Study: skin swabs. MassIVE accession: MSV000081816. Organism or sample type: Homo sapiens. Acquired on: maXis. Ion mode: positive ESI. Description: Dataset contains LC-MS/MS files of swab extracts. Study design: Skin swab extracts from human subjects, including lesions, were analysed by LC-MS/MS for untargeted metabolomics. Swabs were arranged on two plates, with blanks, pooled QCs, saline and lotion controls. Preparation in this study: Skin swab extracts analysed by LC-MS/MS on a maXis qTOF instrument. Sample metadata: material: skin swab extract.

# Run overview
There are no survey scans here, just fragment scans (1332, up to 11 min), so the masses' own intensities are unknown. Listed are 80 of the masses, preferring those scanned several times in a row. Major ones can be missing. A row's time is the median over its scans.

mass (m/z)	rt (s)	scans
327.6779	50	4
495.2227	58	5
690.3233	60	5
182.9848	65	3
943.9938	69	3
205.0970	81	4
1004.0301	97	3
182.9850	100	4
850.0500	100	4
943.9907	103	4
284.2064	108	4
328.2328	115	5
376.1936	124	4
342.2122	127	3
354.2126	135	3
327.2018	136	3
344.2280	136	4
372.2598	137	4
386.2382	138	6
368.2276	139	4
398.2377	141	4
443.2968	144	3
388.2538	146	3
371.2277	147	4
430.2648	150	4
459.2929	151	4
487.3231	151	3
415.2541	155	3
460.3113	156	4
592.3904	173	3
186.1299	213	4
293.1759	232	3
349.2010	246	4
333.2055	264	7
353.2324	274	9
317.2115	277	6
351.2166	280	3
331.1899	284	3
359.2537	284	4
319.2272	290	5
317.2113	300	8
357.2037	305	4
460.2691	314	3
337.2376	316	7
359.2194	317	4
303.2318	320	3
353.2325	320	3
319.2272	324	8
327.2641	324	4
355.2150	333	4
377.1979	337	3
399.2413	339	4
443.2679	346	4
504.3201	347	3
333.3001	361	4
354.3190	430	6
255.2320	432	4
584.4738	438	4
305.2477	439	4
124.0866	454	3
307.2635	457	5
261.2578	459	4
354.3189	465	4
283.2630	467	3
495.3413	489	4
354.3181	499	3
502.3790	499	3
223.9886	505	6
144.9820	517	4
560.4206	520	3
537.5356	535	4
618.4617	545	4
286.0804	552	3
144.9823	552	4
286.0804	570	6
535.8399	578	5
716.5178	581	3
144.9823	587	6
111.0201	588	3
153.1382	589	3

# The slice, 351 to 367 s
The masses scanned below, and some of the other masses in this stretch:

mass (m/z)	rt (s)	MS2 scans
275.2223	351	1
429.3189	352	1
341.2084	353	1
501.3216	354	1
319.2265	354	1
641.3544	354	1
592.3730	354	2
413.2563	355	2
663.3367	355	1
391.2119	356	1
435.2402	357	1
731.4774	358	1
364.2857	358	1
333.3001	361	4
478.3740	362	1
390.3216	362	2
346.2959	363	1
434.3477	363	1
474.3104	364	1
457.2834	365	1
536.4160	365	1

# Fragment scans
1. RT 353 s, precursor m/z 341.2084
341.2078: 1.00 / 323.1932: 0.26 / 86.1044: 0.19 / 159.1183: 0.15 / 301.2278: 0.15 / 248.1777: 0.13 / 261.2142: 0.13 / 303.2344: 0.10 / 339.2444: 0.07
Best ion formula, uncertain: C20H30NaO3+. Another ion of the same compound would help confirm this.

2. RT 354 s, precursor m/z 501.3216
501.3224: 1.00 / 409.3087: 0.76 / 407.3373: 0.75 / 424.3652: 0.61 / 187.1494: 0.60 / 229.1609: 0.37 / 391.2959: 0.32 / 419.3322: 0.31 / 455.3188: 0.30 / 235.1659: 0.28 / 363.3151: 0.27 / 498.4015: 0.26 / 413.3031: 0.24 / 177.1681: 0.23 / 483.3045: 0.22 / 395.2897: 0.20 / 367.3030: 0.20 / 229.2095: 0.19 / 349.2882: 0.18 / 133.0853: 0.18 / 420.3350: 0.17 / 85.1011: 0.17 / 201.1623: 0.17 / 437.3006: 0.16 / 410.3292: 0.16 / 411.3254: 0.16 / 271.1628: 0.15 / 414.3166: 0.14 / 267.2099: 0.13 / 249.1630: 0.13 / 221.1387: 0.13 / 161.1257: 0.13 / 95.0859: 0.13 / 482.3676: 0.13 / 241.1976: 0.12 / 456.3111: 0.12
Best ion formula, uncertain: C30H45O6+. Confidence 0.84.
Peak assignments:
  85.1011: C6H13+
  95.0859: C7H11+
  187.1494: C14H19+
  201.1623: C15H21+
  229.1609: C16H21O+
  241.1976: C18H25+
  249.1630: C19H21+
  267.2099: C20H27+
  349.2882: C26H37+
  367.3030: C26H39O+
  391.2959: C28H39O+
  395.2897: C27H39O2+
  409.3087: C28H41O2+ loss of C2H4O4
  411.3254: C28H43O2+ loss of C2H2O4
  413.3031: C27H41O3+ loss of C3H4O3
  437.3006: C29H41O3+ loss of CH2O2 + H2O
  455.3188: C29H43O4+ loss of CH2O2
  483.3045: C30H43O5+ loss of H2O
  501.3224: precursor

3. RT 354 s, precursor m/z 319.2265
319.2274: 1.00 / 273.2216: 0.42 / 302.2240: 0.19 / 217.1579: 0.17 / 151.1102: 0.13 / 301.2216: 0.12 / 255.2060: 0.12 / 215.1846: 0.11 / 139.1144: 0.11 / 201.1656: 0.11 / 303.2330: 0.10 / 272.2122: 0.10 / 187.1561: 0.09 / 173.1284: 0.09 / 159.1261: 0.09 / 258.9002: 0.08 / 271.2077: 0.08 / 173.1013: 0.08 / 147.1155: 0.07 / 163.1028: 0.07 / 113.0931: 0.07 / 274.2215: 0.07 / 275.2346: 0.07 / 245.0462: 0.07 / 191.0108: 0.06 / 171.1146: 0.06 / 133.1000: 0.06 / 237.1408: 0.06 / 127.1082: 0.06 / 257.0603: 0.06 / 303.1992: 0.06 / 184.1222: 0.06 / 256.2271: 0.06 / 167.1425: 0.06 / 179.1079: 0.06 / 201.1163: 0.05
The ion is C20H31O3+.

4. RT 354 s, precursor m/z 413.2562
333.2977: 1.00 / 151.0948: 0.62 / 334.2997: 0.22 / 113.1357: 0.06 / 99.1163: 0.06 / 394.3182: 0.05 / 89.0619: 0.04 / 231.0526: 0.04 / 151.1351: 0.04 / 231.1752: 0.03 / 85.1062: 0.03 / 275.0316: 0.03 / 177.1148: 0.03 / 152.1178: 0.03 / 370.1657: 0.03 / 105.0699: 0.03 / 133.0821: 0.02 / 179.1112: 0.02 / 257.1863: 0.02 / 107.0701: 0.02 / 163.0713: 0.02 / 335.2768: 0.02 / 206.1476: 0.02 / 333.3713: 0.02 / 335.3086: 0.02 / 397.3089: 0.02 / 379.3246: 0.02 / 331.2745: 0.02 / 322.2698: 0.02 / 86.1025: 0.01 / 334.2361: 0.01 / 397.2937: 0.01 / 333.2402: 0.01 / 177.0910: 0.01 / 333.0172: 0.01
Tentatively 2-[2-(2-tridecoxyethoxy)ethoxy]ethyl hydrogen sulfate, CCCCCCCCCCCCCOCCOCCOCCOS(=O)(=O)O or a related isomer (C19H40O7S, [M+H]+). Confidence 0.58. Likely class: Organic sulfuric acids and derivatives.
Peak assignments:
  99.1163: C7H15+
  151.0948: C6H15O4+
  231.0526: C6H15O7S+
  333.2977: C19H41O4+ loss of SO3

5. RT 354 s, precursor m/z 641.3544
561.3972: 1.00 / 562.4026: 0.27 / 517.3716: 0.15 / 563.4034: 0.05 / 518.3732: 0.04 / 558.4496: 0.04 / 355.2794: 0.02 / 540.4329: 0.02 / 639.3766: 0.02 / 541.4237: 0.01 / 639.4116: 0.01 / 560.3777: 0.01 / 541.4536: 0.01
Likely formula C28H58O12S ([M+Na]+, ion C28H58NaO12S+). Another ion of the same compound would help confirm this. Confidence 0.79.
Peak assignments:
  517.3716: C26H54NaO8+
  561.3972: C28H58NaO9+ loss of SO3

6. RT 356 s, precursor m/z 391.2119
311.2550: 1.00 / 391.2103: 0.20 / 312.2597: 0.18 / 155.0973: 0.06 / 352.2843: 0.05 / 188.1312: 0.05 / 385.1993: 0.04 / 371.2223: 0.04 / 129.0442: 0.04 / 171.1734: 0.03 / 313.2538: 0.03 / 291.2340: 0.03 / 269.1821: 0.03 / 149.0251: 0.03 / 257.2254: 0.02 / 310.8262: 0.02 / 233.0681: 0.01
Best ion formula, uncertain: C17H36NaO6S+. A better scan would help confirm this. Confidence 0.70.
Peak assignments:
  311.2550: C17H36NaO3+ loss of SO3
  391.2103: precursor
Chance of each structure for C17H36O6S [M+Na]+:
  0.26 2-(2-tridecoxyethoxy)ethyl hydrogen sulfate, CCCCCCCCCCCCCOCCOCCOS(=O)(=O)O
  0.74 other

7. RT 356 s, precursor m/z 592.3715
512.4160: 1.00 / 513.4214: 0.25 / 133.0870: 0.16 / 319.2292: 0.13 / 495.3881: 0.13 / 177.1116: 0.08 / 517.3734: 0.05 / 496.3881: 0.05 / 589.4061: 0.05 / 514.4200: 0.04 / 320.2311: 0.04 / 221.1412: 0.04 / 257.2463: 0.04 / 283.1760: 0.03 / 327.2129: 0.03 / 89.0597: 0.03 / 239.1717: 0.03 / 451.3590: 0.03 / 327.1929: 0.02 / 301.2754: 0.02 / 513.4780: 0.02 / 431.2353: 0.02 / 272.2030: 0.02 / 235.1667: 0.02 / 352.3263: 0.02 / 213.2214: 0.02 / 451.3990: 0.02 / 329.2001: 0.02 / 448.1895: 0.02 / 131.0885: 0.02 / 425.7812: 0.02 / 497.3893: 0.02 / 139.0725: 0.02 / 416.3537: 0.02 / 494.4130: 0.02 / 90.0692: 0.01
Best ion formula, uncertain: C26H58NO11S+.

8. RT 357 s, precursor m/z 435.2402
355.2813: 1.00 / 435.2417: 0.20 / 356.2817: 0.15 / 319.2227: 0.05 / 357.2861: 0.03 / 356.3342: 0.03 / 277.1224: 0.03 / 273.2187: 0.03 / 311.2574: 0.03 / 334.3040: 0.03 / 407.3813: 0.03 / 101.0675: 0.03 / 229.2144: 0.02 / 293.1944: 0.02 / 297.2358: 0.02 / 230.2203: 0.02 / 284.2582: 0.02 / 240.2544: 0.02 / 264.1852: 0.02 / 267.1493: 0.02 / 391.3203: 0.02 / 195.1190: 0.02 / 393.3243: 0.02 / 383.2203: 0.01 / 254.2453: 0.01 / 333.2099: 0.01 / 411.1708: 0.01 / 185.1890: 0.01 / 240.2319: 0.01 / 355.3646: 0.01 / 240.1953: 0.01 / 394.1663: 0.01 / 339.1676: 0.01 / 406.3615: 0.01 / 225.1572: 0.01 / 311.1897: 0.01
Comes out with scan 4, and together they fit one molecule, C19H40O7S, as [M+H]+ there and [M+Na]+ here. The ion is then C19H40NaO7S+.
Peak assignments:
  355.2813: C19H40NaO4+ loss of SO3
  435.2417: precursor
Chance of each structure for C19H40O7S [M+Na]+:
  0.40 2-[2-(2-tridecoxyethoxy)ethoxy]ethyl hydrogen sulfate, CCCCCCCCCCCCCOCCOCCOCCOS(=O)(=O)O
  0.60 other

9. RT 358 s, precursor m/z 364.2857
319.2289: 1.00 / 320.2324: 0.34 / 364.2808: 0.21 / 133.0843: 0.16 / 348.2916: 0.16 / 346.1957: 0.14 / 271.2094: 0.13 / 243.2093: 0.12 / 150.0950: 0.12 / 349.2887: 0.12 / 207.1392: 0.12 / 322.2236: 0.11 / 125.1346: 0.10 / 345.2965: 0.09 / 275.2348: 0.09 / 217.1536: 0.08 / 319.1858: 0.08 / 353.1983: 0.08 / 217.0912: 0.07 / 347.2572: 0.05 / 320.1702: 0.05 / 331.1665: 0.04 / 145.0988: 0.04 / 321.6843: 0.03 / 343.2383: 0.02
Mass differences fit C2H7N to 319.2289. Candidate ion formulas, none certain: C22H38NO3+, score 0.60. Top candidate: [M+H]+ of C22H37NO3. Under C22H38NO3+: fragment formulas: 347.2572 C22H35O3+, 319.2289 C20H31O3+, 275.2348 C19H31O+, 243.2093 C18H27+, 207.1392 C13H19O2+.

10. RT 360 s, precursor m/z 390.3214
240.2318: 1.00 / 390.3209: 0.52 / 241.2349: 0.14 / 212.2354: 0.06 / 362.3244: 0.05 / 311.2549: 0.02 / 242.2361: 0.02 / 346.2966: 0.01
Likely formula C21H43NO5 ([M+H]+, ion C21H44NO5+). Confidence 0.82.
Peak assignments:
  212.2354: C14H30N+
  240.2318: C15H30NO+
  362.3244: C20H44NO4+ loss of CO
  390.3209: precursor
Chance of each structure for C21H43NO5 [M+H]+:
  0.23 CCCCCCCCCCCCN(C=O)CCOCCOCCOCCO (in silico)
  0.77 other

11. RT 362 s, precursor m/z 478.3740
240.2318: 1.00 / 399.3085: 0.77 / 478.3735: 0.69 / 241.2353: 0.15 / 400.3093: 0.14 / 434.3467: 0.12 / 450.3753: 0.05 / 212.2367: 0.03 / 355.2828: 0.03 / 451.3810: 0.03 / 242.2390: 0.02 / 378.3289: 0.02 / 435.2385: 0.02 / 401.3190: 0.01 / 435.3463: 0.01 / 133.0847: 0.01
Best ion formula, uncertain: C25H52NO7+. Confidence 0.54.
Peak assignments:
  240.2318: C15H30NO+
  399.3085: C23H43O5+
  434.3467: C23H48NO6+ loss of C2H4O
  450.3753: C24H52NO6+ loss of CO
  478.3735: precursor
Chance of each structure for C25H51NO7 [M+H]+:
  0.20 CCCCCCCCCCCCN(C=O)CCOCCOCCOCCOCCOCCO (in silico)
  0.80 other

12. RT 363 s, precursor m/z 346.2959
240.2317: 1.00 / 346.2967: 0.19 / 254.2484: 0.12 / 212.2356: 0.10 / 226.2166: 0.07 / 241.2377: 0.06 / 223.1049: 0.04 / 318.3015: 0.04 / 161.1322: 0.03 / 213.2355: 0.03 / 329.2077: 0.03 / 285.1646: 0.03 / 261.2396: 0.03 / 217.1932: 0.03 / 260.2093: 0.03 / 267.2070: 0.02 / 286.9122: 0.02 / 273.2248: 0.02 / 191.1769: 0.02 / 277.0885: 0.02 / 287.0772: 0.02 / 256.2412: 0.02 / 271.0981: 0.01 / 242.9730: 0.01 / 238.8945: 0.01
Likely formula C19H39NO4 ([M+H]+, ion C19H40NO4+). Confidence 0.79.
Peak assignments:
  212.2356: C14H30N+
  226.2166: C14H28NO+
  240.2317: C15H30NO+
  254.2484: C16H32NO+ loss of C3H8O3
  346.2967: precursor
Chance of each structure for C19H39NO4 [M+H]+:
  0.15 CCCCCCCCCCCCN(C=O)CCOCCOCCO (in silico)
  0.85 other

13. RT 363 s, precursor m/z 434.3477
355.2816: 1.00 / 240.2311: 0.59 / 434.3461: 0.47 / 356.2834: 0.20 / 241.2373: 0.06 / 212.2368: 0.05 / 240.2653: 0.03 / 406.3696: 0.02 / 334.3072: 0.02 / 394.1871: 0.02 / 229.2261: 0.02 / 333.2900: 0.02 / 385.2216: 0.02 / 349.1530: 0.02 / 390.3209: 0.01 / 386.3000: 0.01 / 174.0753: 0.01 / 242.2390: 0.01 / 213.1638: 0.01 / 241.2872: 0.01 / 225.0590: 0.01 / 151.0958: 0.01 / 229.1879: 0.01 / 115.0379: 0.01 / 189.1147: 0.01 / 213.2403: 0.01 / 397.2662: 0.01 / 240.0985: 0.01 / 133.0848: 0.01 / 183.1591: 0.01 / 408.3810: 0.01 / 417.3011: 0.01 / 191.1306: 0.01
Likely formula C23H47NO6 ([M+H]+, ion C23H48NO6+). A better scan would help confirm this. Confidence 0.76.
Peak assignments:
  212.2368: C14H30N+
  240.2311: C15H30NO+
  355.2816: C21H39O4+
  434.3461: precursor
Chance of each structure for C23H47NO6 [M+H]+:
  0.17 CCCCCCCCCCCCN(C=O)CCOCCOCCOCCOCCO (in silico)
  0.83 other

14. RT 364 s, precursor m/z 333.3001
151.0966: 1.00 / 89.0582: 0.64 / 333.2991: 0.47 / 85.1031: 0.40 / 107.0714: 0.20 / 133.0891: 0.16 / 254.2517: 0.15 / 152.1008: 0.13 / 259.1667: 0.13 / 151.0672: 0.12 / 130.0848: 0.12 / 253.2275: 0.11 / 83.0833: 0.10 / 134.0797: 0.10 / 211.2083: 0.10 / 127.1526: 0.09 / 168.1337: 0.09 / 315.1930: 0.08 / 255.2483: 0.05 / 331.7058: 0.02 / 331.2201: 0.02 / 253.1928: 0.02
Likely formula C19H40O4 ([M+H]+, ion C19H41O4+). A better scan would help confirm this. Confidence 0.81.
Peak assignments:
  107.0714: C4H11O3+
  151.0966: C6H15O4+
  333.2991: precursor
Chance of each structure for C19H40O4 [M+H]+:
  0.31 2-[2-(2-tridecoxyethoxy)ethoxy]ethanol, CCCCCCCCCCCCCOCCOCCOCCO
  0.03 2-[2-(2-tridecan-6-yloxyethoxy)ethoxy]ethanol, CCCCCCCC(CCCCC)OCCOCCOCCO
  0.03 2-[2-(2-tridecan-5-yloxyethoxy)ethoxy]ethanol, CCCCCCCCC(CCCC)OCCOCCOCCO
  0.63 other

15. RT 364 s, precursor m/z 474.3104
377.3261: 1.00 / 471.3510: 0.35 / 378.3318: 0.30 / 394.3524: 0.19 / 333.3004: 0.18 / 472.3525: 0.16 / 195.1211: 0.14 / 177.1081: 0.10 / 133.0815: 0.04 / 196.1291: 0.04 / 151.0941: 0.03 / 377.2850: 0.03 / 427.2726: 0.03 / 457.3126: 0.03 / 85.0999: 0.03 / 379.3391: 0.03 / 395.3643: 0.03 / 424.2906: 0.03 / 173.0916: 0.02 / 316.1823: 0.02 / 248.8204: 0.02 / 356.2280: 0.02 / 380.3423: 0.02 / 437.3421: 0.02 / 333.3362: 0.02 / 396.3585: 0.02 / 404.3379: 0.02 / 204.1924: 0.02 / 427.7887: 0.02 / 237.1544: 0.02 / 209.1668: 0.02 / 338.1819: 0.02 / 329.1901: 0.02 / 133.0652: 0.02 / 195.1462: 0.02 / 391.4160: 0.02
Likely formula C21H44O8S ([M+NH4]+, ion C21H48NO8S+). Confidence 0.76. Likely class: Organic sulfuric acids and derivatives.
Peak assignments:
  333.3004: C19H41O4+
  377.3261: C21H45O5+ loss of H3NO3S
Chance of each structure for C21H44O8S [M+NH4]+:
  0.52 CCCCCCCCCCCCCOCCOCCOCCOCCOS(=O)(=O)O
  0.48 other

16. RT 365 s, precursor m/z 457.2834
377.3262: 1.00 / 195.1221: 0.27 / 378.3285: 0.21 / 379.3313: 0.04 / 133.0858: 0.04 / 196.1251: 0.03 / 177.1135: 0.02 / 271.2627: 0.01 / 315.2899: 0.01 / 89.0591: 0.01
Elutes with scan 15, and together they fit one molecule, C21H44O8S, as [M+NH4]+ there and [M+H]+ here. Tentatively CCCCCCCCCCCCCOCCOCCOCCOCCOS(=O)(=O)O or a related isomer (C21H44O8S, [M+H]+). Confidence 0.64. Likely class: Organic sulfuric acids and derivatives.
Peak assignments:
  133.0858: C6H13O3+
  377.3262: C21H45O5+ loss of SO3

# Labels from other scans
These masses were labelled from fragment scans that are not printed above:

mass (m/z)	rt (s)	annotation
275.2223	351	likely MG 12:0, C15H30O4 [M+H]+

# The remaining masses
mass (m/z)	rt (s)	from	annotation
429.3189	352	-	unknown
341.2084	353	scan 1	tentatively C20H30NaO3+
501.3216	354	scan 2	tentatively C30H45O6+
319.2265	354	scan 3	probably C20H31O3+
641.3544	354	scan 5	probably C28H58O12S [M+Na]+
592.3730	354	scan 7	tentatively C26H58NO11S+, in a PEG-type series, so probably a contaminant
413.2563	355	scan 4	tentatively 2-[2-(2-tridecoxyethoxy)ethoxy]ethyl hydrogen sulfate or an isomer, C19H40O7S [M+H]+, usually a lab contaminant
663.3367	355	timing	probably [M+2Na-H]+ of the molecule that gives 641.3544 (C28H58O12S)
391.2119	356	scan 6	tentatively C17H36NaO6S+
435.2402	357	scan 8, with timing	probably [M+Na]+ of the molecule that gives 413.2563 (C19H40O7S), usually a lab contaminant
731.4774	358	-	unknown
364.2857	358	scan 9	unknown
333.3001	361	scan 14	probably C19H40O4 [M+H]+
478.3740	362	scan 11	tentatively C25H52NO7+
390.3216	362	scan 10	probably C21H43NO5 [M+H]+
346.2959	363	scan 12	probably C19H39NO4 [M+H]+
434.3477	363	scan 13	probably C23H47NO6 [M+H]+
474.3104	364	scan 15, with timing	probably [M+NH4]+ of the molecule that gives 457.2834 (tentatively CCCCCCCCCCCCCOCCOCCOCCOCCOS(=O)(=O)O or an isomer), usually a lab contaminant
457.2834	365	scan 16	tentatively CCCCCCCCCCCCCOCCOCCOCCOCCOS(=O)(=O)O or an isomer, C21H44O8S [M+H]+, usually a lab contaminant
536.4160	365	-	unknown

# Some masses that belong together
- At 354 s, 2 masses probably come from one molecule, C28H58O12S: 641.3544 [M+Na]+ and 663.3367 [M+2Na-H]+.
- At 355 s, 2 masses probably come from one molecule, tentatively 2-[2-(2-tridecoxyethoxy)ethoxy]ethyl hydrogen sulfate or an isomer (C19H40O7S), usually a lab contaminant: 413.2563 [M+H]+ and 435.2402 [M+Na]+.
- At 365 s, 2 masses probably come from one molecule, tentatively CCCCCCCCCCCCCOCCOCCOCCOCCOS(=O)(=O)O or an isomer (C21H44O8S), usually a lab contaminant: 457.2834 [M+H]+ and 474.3104 [M+NH4]+.